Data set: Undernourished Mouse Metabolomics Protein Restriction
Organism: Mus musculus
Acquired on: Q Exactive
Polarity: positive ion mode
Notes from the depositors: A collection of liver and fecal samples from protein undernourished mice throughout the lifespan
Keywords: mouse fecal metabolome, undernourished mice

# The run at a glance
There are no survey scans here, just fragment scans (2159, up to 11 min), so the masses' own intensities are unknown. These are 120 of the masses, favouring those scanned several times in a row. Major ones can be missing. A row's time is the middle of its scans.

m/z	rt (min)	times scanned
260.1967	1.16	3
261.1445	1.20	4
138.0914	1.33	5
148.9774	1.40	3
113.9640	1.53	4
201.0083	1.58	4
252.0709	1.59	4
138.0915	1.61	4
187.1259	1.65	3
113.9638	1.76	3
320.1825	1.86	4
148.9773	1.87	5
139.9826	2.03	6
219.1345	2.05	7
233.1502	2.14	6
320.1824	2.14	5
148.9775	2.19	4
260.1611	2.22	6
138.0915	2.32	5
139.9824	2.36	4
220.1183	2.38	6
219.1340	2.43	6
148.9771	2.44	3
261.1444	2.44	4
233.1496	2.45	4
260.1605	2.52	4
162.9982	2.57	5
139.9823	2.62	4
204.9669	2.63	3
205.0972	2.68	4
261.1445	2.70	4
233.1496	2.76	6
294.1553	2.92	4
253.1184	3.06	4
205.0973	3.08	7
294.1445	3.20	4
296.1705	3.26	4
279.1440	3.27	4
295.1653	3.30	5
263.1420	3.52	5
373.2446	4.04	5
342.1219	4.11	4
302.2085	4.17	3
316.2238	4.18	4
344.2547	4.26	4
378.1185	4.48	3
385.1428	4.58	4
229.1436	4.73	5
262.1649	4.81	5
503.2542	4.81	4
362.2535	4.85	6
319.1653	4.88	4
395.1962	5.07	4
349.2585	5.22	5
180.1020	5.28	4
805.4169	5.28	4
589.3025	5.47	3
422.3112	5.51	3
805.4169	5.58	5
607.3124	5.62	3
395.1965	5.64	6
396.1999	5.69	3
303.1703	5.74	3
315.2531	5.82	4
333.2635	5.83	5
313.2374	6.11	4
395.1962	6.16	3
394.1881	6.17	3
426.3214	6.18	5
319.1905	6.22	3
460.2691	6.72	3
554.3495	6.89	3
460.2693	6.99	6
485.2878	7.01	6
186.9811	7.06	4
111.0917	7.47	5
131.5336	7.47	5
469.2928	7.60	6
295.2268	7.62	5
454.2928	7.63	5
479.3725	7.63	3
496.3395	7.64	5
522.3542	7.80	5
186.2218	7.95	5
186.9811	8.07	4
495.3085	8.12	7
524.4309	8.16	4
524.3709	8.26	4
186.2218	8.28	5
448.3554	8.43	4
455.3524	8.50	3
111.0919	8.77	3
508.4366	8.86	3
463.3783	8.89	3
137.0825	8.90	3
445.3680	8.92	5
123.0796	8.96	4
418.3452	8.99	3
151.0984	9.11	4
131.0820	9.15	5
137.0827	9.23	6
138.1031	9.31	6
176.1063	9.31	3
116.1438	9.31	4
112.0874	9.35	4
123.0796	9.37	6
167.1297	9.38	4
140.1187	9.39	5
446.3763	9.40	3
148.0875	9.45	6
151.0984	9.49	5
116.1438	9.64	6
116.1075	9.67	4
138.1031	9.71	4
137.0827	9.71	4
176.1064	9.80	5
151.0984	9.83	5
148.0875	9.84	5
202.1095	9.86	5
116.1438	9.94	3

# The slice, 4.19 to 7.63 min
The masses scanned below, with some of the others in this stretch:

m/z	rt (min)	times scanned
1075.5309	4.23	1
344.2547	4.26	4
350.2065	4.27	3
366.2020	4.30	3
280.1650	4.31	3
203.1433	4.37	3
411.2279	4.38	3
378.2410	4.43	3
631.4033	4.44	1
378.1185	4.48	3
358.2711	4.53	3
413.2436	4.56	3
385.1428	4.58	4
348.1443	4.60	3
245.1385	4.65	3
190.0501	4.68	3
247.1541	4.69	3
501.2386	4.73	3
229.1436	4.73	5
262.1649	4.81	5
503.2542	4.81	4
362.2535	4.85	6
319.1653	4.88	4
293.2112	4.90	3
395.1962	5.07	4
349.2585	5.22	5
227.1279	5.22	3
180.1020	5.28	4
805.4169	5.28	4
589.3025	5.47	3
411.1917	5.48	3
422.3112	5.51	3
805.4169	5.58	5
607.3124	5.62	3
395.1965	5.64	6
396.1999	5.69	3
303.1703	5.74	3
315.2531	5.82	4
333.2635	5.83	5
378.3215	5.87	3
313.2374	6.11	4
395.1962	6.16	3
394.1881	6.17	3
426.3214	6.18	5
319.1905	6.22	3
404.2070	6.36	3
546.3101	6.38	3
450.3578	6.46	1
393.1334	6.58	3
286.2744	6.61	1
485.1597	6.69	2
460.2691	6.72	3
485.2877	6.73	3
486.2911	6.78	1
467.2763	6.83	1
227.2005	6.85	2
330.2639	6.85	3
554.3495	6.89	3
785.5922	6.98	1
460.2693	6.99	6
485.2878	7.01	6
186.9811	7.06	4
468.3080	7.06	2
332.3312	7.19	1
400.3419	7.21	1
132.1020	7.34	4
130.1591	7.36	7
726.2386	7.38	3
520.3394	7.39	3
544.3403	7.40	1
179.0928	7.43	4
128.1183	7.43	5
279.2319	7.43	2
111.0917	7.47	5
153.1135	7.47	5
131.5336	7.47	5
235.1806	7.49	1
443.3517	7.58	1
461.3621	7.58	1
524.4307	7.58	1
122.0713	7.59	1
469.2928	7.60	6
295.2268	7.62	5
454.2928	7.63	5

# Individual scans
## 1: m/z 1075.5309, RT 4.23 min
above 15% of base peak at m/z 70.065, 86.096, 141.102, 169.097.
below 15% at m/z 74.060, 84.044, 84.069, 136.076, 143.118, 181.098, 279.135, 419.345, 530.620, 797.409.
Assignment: C49H75N10O17+; most likely C49H74N10O17 as [M+H]+. No structure assigned.
Assigned peaks: 419.345: C18H43N8O3+; 279.135: C15H15N6+; 169.097: C8H13N2O2+; 143.118: C7H15N2O+; 141.102: C7H13N2O+; 136.076: C8H10NO+; 86.096: C5H12N+; 84.044: C4H6NO+; 74.060: C3H8NO+; 70.065: C4H8N+

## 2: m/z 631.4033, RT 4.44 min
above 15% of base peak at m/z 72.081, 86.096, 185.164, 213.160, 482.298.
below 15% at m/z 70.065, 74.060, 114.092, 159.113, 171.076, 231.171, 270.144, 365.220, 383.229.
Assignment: Tentatively CC(C)CC(N)C(=O)NC(C(=O)NC(C(=O)NC(C(=O)NC(CO)C(=O)NC(CC(C)C)C(=O)O)C(C)C)C(C)O)C(C)C or a related isomer (C29H54N6O9, [M+H]+).
Assigned peaks: 482.298: C23H40N5O6+; 383.229: C18H31N4O5+; 231.171: C11H23N2O3+; 213.160: C11H21N2O2+; 185.164: C10H21N2O+; 171.076: C7H11N2O3+; 159.113: C7H15N2O2+; 114.092: C6H12NO+; 86.096: C5H12N+; 74.060: C3H8NO+; 72.081: C4H10N+; 70.065: C4H8N+

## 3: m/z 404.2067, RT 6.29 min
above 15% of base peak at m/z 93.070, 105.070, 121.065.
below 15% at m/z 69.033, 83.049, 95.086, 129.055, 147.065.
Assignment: C22H30NO6+; most likely C22H26O6 as [M+NH4]+. No structure assigned.
Possible structures for C22H26O6 [M+NH4]+ (probability): Cc1ccc(C2OC3COC(c4ccc(C)cc4)OC3C(C(O)CO)O2)cc1 47%; Cc1ccc(C2OCC(C(O)C(O)C3COC(c4ccc(C)cc4)O3)O2)cc1 9%; Cc1ccccc1C1OC2COC(c3ccccc3C)OC2C(C(O)CO)O1 4%; Cc1ccc(C2OCC(C3OC(c4ccc(C)cc4)OC3C(O)CO)O2)cc1 3%; something else 37%
Assigned peaks: 147.065: C6H11O4+; 129.055: C6H9O3+; 121.065: C8H9O+; 105.070: C8H9+; 95.086: C7H11+; 93.070: C7H9+; 83.049: C5H7O+; 69.033: C4H5O+

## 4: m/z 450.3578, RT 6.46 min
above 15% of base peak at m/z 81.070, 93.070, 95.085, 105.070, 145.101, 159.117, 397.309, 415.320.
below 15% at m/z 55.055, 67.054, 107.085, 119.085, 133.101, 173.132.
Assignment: Ion formula C27H48NO4+; adduct and structure open. Likely class: Steroids and steroid derivatives.
Assigned peaks: 415.320: C27H43O3+ loss of H2O + NH3; 397.309: C27H41O2+ loss of 2 H2O + NH3; 173.132: C13H17+; 159.117: C12H15+; 145.101: C11H13+; 133.101: C10H13+; 119.085: C9H11+; 107.085: C8H11+; 105.070: C8H9+; 95.085: C7H11+; 93.070: C7H9+; 81.070: C6H9+; 67.054: C5H7+; 55.055: C4H7+

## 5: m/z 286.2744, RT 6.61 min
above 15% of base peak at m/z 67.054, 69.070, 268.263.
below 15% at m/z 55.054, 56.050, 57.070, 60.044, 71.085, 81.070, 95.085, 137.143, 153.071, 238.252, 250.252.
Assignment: C17H36NO2+; most likely C17H35NO2 as [M+H]+. No structure assigned.
Possible structures for C17H35NO2 [M+H]+ (probability): CCCCCCCCCCCC1CCC(O)C(CO)N1 (in silico) 7%; 3-dehydro-15-methylhexadecasphinganine, CC(C)CCCCCCCCCCCC(=O)C(N)CO 5%; something else 88%
Assigned peaks: 268.263: C17H34NO+ loss of H2O; 250.252: C17H32N+ loss of 2 H2O; 238.252: C16H32N+ loss of CH4O2; 95.085: C7H11+; 81.070: C6H9+; 71.085: C5H11+; 69.070: C5H9+; 67.054: C5H7+; 60.044: C2H6NO+; 57.070: C4H9+; 56.050: C3H6N+; 55.054: C4H7+

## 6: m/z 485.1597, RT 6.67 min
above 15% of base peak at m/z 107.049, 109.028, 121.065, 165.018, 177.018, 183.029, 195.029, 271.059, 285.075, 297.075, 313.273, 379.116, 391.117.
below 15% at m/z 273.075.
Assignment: C29H25O7+; most likely C29H24O7 as [M+H]+. No structure assigned. Likely class: Diarylheptanoids.
Assigned peaks: 391.117: C23H19O6+ loss of C6H6O; 379.116: C22H19O6+; 297.075: C17H13O5+; 285.075: C16H13O5+; 273.075: C15H13O5+; 271.059: C15H11O5+; 195.029: C9H7O5+; 183.029: C8H7O5+; 177.018: C9H5O4+; 165.018: C8H5O4+; 121.065: C8H9O+; 109.028: C6H5O2+; 107.049: C7H7O+

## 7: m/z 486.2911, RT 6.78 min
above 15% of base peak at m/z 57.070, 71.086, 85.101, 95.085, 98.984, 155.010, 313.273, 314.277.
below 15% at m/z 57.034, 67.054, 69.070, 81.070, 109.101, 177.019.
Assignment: A weak lead: LPG 16:0, C22H45O9P, [M+H]+. The selected precursor is its M+1 isotope peak.

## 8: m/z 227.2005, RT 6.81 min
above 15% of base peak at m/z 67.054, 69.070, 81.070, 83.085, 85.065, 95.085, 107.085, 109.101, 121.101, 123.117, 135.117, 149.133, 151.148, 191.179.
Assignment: C14H27O2+; most likely C14H26O2 as [M+H]+. No structure assigned.
Assigned peaks: 191.179: C14H23+ loss of 2 H2O; 151.148: C11H19+ loss of C3H8O2; 149.133: C11H17+; 123.117: C9H15+; 121.101: C9H13+; 109.101: C8H13+; 107.085: C8H11+; 95.085: C7H11+; 85.065: C5H9O+; 83.085: C6H11+; 81.070: C6H9+; 69.070: C5H9+; 67.054: C5H7+

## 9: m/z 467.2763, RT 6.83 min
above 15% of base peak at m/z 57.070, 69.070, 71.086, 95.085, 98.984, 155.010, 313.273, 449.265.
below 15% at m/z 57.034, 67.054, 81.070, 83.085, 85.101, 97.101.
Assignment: Tentative composition C22H44O8P+.
Assigned peaks: 449.265: C22H42O7P+ loss of H2O; 313.273: C19H37O3+; 155.010: C3H8O5P+; 98.984: H4O4P+; 97.101: C7H13+; 95.085: C7H11+; 85.101: C6H13+; 83.085: C6H11+; 81.070: C6H9+; 71.086: C5H11+; 69.070: C5H9+; 67.054: C5H7+; 57.070: C4H9+; 57.034: C3H5O+

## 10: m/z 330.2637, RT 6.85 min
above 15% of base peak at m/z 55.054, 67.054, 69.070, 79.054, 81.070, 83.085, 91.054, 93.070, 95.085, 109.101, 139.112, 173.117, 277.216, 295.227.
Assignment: Ion formula C18H36NO4+; adduct and structure open.
Assigned peaks: 295.227: C18H31O3+ loss of H2O + NH3; 277.216: C18H29O2+ loss of 2 H2O + NH3; 173.117: C9H17O3+; 139.112: C9H15O+; 109.101: C8H13+; 95.085: C7H11+; 93.070: C7H9+; 91.054: C7H7+; 83.085: C6H11+; 81.070: C6H9+; 79.054: C6H7+; 69.070: C5H9+; 67.054: C5H7+; 55.054: C4H7+

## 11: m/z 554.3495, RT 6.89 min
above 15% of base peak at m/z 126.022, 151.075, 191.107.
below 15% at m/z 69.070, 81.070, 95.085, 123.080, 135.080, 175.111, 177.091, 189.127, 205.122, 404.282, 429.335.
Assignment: C30H52NO6S+; most likely C30H51NO6S as [M+H]+. No structure assigned. Likely class: Prenol lipids.
Possible structures for C30H51NO6S [M+H]+ (probability): Cc1c(O)cc2c(c1C)OC(C)(CCCC(C)CCCC(C)CCCC(C)C(=O)NCCS(=O)(=O)O)CC2 (in silico) 20%; something else 80%
Assigned peaks: 429.335: C28H45O3+; 404.282: C21H42NO4S+; 205.122: C13H17O2+; 191.107: C12H15O2+; 189.127: C13H17O+; 177.091: C11H13O2+; 175.111: C12H15O+; 151.075: C9H11O2+; 135.080: C9H11O+; 126.022: C2H8NO3S+; 123.080: C8H11O+; 95.085: C7H11+; 81.070: C6H9+; 69.070: C5H9+

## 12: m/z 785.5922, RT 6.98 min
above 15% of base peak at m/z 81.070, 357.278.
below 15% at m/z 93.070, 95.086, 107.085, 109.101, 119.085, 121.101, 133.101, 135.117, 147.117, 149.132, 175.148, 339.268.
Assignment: Ion formula C48H81O8+; adduct and structure open. Likely class: Steroids and steroid derivatives.
Assigned peaks: 357.278: C24H37O2+; 339.268: C24H35O+; 175.148: C13H19+; 149.132: C11H17+; 147.117: C11H15+; 135.117: C10H15+; 133.101: C10H13+; 121.101: C9H13+; 119.085: C9H11+; 109.101: C8H13+; 107.085: C8H11+; 95.086: C7H11+; 93.070: C7H9+; 81.070: C6H9+

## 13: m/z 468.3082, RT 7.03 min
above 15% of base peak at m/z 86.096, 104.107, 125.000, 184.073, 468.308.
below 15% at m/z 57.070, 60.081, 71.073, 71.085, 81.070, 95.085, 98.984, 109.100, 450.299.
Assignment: lysophosphatidylcholine; LPC 14:0; C22H46NO7P; [M+H]+. Branching and the place of the chain on the backbone are not determined.
Assigned peaks: 468.308: precursor; 450.299: C22H45NO6P+ loss of H2O; 184.073: C5H15NO4P+; 125.000: C2H6O4P+; 109.100: C8H13+; 104.107: C5H14NO+; 98.984: H4O4P+; 95.085: C7H11+; 86.096: C5H12N+; 81.070: C6H9+; 71.085: C5H11+; 60.081: C3H10N+; 57.070: C4H9+

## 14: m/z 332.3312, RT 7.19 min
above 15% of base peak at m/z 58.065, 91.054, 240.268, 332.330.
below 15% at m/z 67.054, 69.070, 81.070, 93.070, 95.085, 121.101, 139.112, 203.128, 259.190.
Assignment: [M]+ of C23H42N: Benzyl-dimethyl-tetradecylammonium, CCCCCCCCCCCCCC[N+](C)(C)Cc1ccccc1, or an isomer much like it. Likely class: Benzene and substituted derivatives.
Assigned peaks: 332.330: precursor; 240.268: C16H34N+ loss of C7H8; 121.101: C9H13+; 95.085: C7H11+; 93.070: C7H9+; 91.054: C7H7+; 81.070: C6H9+; 69.070: C5H9+; 67.054: C5H7+; 58.065: C3H8N+

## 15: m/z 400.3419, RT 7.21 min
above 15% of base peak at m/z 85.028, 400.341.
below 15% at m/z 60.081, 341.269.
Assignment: Ion formula C23H46NO4+; adduct and structure open. Likely class: Fatty Acyls.
Assigned peaks: 400.341: precursor; 341.269: C20H37O4+ loss of C3H9N; 85.028: C4H5O2+; 60.081: C3H10N+

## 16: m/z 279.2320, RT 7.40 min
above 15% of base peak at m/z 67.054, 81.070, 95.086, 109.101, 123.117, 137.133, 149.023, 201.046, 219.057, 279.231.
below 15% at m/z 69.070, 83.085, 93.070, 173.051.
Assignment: Ion formula C18H31O2+; adduct and structure open.
Assigned peaks: 279.231: precursor; 137.133: C10H17+; 123.117: C9H15+; 109.101: C8H13+; 95.086: C7H11+; 93.070: C7H9+; 83.085: C6H11+; 81.070: C6H9+; 69.070: C5H9+; 67.054: C5H7+

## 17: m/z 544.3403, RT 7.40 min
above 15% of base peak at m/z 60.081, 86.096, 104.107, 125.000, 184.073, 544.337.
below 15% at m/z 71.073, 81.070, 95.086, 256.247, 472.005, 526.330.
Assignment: Level 3: LPC 20:4 | C28H50NO7P | [M+H]+.
Assigned peaks: 544.337: precursor; 526.330: C28H49NO6P+ loss of H2O; 184.073: C5H15NO4P+; 125.000: C2H6O4P+; 104.107: C5H14NO+; 95.086: C7H11+; 86.096: C5H12N+; 81.070: C6H9+; 60.081: C3H10N+

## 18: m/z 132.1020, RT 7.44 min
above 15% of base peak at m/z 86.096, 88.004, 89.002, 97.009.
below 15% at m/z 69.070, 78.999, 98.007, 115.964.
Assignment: C6H14NO2+; most likely C6H13NO2 as [M+H]+. No structure assigned. Likely class: Carboxylic acids and derivatives.
Possible structures for C6H13NO2 [M+H]+ (probability): Leucine, CC(C)CC(N)C(=O)O 13%; Isoleucine, CCC(C)C(N)C(=O)O 6%; Norleucine, CCCCC(N)C(=O)O 4%; something else 77%
Assigned peaks: 86.096: C5H12N+ loss of CH2O2; 69.070: C5H9+ loss of CH5NO2

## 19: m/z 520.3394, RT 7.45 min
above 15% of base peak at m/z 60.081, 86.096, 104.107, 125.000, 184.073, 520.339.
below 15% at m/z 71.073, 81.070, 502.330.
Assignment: Lipid: LPC 18:2 (C26H50NO7P, [M+H]+).
Assigned peaks: 520.339: precursor; 502.330: C26H49NO6P+ loss of H2O; 184.073: C5H15NO4P+; 125.000: C2H6O4P+; 104.107: C5H14NO+; 86.096: C5H12N+; 81.070: C6H9+; 60.081: C3H10N+

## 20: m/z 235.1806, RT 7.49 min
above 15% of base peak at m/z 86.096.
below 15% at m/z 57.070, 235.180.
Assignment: C14H23N2O+; most likely C14H22N2O as [M+H]+. No structure assigned.
Assigned peaks: 235.180: precursor; 86.096: C5H12N+; 57.070: C4H9+

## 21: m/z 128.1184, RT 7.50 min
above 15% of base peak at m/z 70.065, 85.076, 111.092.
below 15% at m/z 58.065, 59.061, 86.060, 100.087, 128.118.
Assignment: Ion formula C6H14N3+; adduct and structure open.
Possible structures for C6H13N3 [M+H]+ (probability): 2-(2-methyl-4,5-dihydroimidazol-1-yl)ethanamine, CC1=NCCN1CCN 10%; something else 90%
Assigned peaks: 128.118: precursor; 111.092: C6H11N2+ loss of NH3; 100.087: C4H10N3+ loss of C2H4; 85.076: C4H9N2+ loss of C2H5N; 70.065: C4H8N+ loss of C2H6N2; 59.061: C2H7N2+ loss of C4H7N; 58.065: C3H8N+ loss of C3H6N2

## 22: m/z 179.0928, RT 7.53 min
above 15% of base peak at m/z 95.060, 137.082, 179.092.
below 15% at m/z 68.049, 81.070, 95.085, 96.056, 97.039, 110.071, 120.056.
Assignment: Ion formula C8H11N4O+; adduct and structure open.
Assigned peaks: 179.092: precursor; 137.082: C6H9N4+ loss of C2H2O; 120.056: C6H6N3+ loss of C2H5NO; 110.071: C5H8N3+ loss of C3H3NO; 97.039: C4H5N2O+ loss of C4H6N2; 96.056: C4H6N3+ loss of C4H5NO; 95.060: C5H7N2+ loss of C3H4N2O; 81.070: C6H9+ loss of C2H2N4O; 68.049: C4H6N+

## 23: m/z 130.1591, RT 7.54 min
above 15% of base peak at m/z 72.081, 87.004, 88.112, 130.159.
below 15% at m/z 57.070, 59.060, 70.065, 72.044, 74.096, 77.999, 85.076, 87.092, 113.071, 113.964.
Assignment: Ion formula C8H20N+; adduct and structure open. Likely class: Organonitrogen compounds.
Assigned peaks: 130.159: precursor; 88.112: C5H14N+ loss of C3H6; 74.096: C4H12N+ loss of C4H8; 72.081: C4H10N+ loss of C4H10; 57.070: C4H9+ loss of C4H11N

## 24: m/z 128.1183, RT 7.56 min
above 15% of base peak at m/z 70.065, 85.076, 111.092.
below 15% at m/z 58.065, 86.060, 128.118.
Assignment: C6H14N3+; most likely C6H13N3 as [M+H]+. No structure assigned.
Possible structures for C6H13N3 [M+H]+ (probability): 2-(2-methyl-4,5-dihydroimidazol-1-yl)ethanamine, CC1=NCCN1CCN 23%; (2-methyl-1,4,5,6-tetrahydropyrimidin-6-yl)methanamine, CC1=NCCC(CN)N1 6%; 2,6-dimethyl-1,4,5,6-tetrahydropyrimidin-4-amine, CC1=NC(N)CC(C)N1 4%; something else 67%
Assigned peaks: 128.118: precursor; 111.092: C6H11N2+ loss of NH3; 85.076: C4H9N2+ loss of C2H5N; 70.065: C4H8N+ loss of C2H6N2; 58.065: C3H8N+ loss of C3H6N2

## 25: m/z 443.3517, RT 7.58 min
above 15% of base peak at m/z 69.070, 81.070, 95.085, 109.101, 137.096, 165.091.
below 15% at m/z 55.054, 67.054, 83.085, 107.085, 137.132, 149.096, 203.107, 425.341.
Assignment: Ion formula C29H47O3+; adduct and structure open. Likely class: Prenol lipids.
Assigned peaks: 425.341: C29H45O2+ loss of H2O; 203.107: C13H15O2+; 165.091: C10H13O2+; 149.096: C10H13O+; 137.132: C10H17+; 137.096: C9H13O+; 109.101: C8H13+; 107.085: C8H11+; 95.085: C7H11+; 83.085: C6H11+; 81.070: C6H9+; 69.070: C5H9+; 67.054: C5H7+; 55.054: C4H7+

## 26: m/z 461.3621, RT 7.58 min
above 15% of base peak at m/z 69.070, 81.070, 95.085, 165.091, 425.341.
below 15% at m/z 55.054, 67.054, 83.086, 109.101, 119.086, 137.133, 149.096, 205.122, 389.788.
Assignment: Tentatively 13'-carboxy-alpha-tocopherol, Cc1c(C)c2c(c(C)c1O)CCC(C)(CCCC(C)CCCC(C)CCCC(C)C(=O)O)O2 or a related isomer (C29H48O4, [M+H]+). Likely class: Prenol lipids.
Assigned peaks: 425.341: C29H45O2+ loss of 2 H2O; 205.122: C13H17O2+; 165.091: C10H13O2+; 149.096: C10H13O+; 137.133: C10H17+; 119.086: C9H11+; 109.101: C8H13+; 95.085: C7H11+; 83.086: C6H11+; 81.070: C6H9+; 69.070: C5H9+; 67.054: C5H7+; 55.054: C4H7+

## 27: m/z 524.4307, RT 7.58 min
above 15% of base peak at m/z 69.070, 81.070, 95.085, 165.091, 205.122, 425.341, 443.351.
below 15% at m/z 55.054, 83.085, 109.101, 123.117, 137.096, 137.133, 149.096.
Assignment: Tentative composition C31H58NO5+.
Assigned peaks: 443.351: C29H47O3+; 425.341: C29H45O2+; 205.122: C13H17O2+; 165.091: C10H13O2+; 149.096: C10H13O+; 137.133: C10H17+; 137.096: C9H13O+; 123.117: C9H15+; 109.101: C8H13+; 95.085: C7H11+; 83.085: C6H11+; 81.070: C6H9+; 69.070: C5H9+; 55.054: C4H7+

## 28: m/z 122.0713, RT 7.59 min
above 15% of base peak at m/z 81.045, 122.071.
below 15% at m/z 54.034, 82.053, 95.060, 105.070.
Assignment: Ion formula C6H8N3+; adduct and structure open.
Assigned peaks: 122.071: precursor; 95.060: C5H7N2+ loss of HCN; 81.045: C4H5N2+ loss of C2H3N; 54.034: C3H4N+ loss of C3H4N2

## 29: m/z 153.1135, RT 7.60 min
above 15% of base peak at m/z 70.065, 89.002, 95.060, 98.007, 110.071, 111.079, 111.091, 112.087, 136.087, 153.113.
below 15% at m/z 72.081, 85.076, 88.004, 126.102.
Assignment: Ion formula C7H13N4+; adduct and structure open.
Assigned peaks: 153.113: precursor; 136.087: C7H10N3+ loss of NH3; 126.102: C6H12N3+ loss of HCN; 112.087: C5H10N3+ loss of C2H3N; 111.091: C6H11N2+ loss of CH2N2; 110.071: C5H8N3+ loss of C2H5N; 95.060: C5H7N2+ loss of C2H6N2; 85.076: C4H9N2+ loss of C3H4N2; 72.081: C4H10N+ loss of C3H3N3; 70.065: C4H8N+ loss of C3H5N3

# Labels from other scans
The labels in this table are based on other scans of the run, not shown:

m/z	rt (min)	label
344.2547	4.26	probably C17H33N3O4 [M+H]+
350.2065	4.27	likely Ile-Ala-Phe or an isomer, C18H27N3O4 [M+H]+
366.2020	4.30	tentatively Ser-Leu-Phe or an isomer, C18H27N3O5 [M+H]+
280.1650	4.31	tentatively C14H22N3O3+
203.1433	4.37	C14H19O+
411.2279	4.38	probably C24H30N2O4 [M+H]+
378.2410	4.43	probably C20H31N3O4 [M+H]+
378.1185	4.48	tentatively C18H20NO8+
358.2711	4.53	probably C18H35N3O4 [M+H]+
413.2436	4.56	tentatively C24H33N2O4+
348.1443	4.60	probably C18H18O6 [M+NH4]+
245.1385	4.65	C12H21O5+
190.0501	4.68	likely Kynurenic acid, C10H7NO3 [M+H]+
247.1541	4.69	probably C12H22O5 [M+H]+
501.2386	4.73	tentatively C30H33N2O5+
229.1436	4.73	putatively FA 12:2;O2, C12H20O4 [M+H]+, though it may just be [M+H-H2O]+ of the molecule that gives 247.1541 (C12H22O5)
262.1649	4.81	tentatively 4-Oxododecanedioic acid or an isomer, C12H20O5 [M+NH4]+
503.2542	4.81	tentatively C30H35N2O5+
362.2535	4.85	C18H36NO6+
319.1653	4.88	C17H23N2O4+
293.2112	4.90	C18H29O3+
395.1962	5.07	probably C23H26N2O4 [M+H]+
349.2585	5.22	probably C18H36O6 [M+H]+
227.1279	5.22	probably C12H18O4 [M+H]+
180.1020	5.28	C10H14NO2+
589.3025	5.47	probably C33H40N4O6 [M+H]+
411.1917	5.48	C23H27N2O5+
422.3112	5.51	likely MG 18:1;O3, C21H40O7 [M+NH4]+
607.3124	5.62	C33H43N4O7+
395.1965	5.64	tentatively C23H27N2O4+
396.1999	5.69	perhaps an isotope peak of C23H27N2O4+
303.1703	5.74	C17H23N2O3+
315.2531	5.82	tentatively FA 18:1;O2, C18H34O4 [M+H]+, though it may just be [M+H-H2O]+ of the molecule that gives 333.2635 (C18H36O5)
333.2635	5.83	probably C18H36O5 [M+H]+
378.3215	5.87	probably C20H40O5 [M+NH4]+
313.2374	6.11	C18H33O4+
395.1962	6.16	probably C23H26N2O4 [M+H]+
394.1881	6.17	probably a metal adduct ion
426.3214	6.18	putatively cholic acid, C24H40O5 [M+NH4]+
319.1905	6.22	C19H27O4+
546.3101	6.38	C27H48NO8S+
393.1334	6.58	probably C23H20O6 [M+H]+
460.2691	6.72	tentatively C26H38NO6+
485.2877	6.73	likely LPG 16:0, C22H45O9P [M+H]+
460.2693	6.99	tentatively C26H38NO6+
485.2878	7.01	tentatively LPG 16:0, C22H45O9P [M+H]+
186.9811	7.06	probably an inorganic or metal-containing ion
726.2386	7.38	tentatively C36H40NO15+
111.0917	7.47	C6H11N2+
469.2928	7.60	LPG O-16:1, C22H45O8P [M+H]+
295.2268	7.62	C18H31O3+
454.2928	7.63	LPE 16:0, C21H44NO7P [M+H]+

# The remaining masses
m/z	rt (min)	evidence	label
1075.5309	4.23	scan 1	probably C49H74N10O17 [M+H]+
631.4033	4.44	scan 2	tentatively CC(C)CC(N)C(=O)NC(C(=O)NC(C(=O)NC(C(=O)NC(CO)C(=O)NC(CC(C)C)C(=O)O)C(C)C)C(C)O)C(C)C or an isomer, C29H54N6O9 [M+H]+
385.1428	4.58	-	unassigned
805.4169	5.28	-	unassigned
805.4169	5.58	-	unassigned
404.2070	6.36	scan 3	probably C22H26O6 [M+NH4]+
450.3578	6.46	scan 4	C27H48NO4+
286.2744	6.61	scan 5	probably C17H35NO2 [M+H]+
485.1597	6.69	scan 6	probably C29H24O7 [M+H]+
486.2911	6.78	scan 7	perhaps an isotope peak of C22H46O9P+
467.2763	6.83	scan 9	tentatively C22H44O8P+
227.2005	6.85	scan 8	probably C14H26O2 [M+H]+
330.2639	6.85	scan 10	C18H36NO4+
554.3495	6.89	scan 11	probably C30H51NO6S [M+H]+
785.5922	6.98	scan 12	C48H81O8+
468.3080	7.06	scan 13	LPC 14:0, C22H46NO7P [M+H]+
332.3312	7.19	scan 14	Benzyl-dimethyl-tetradecylammonium or an isomer, C23H42N [M]+, usually a lab contaminant
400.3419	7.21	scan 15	C23H46NO4+
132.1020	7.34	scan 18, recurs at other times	probably C6H13NO2 [M+H]+ (perhaps background, or a peak's tail)
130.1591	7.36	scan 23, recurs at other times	C8H20N+ (perhaps background, or a peak's tail)
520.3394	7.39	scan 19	LPC 18:2, C26H50NO7P [M+H]+
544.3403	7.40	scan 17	LPC 20:4, C28H50NO7P [M+H]+
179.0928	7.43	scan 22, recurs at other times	C8H11N4O+ (perhaps background, or a peak's tail)
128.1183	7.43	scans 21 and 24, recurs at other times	probably C6H13N3 [M+H]+ (perhaps background, or a peak's tail)
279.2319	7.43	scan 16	C18H31O2+
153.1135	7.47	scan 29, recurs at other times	C7H13N4+ (perhaps background, or a peak's tail)
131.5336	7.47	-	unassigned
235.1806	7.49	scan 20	probably C14H22N2O [M+H]+
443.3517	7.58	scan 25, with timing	probably [M+H-H2O]+ of the molecule that gives 461.3621 (tentatively 13'-carboxy-alpha-tocopherol or an isomer)
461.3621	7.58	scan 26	tentatively 13'-carboxy-alpha-tocopherol or an isomer, C29H48O4 [M+H]+
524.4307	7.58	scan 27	tentatively C31H58NO5+
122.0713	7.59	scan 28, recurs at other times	C6H8N3+ (perhaps background, or a peak's tail)

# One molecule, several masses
- At 7.58 min, 2 masses probably come from one molecule, tentatively 13'-carboxy-alpha-tocopherol or an isomer (C29H48O4): 461.3621 [M+H]+ and 443.3517 [M+H-H2O]+.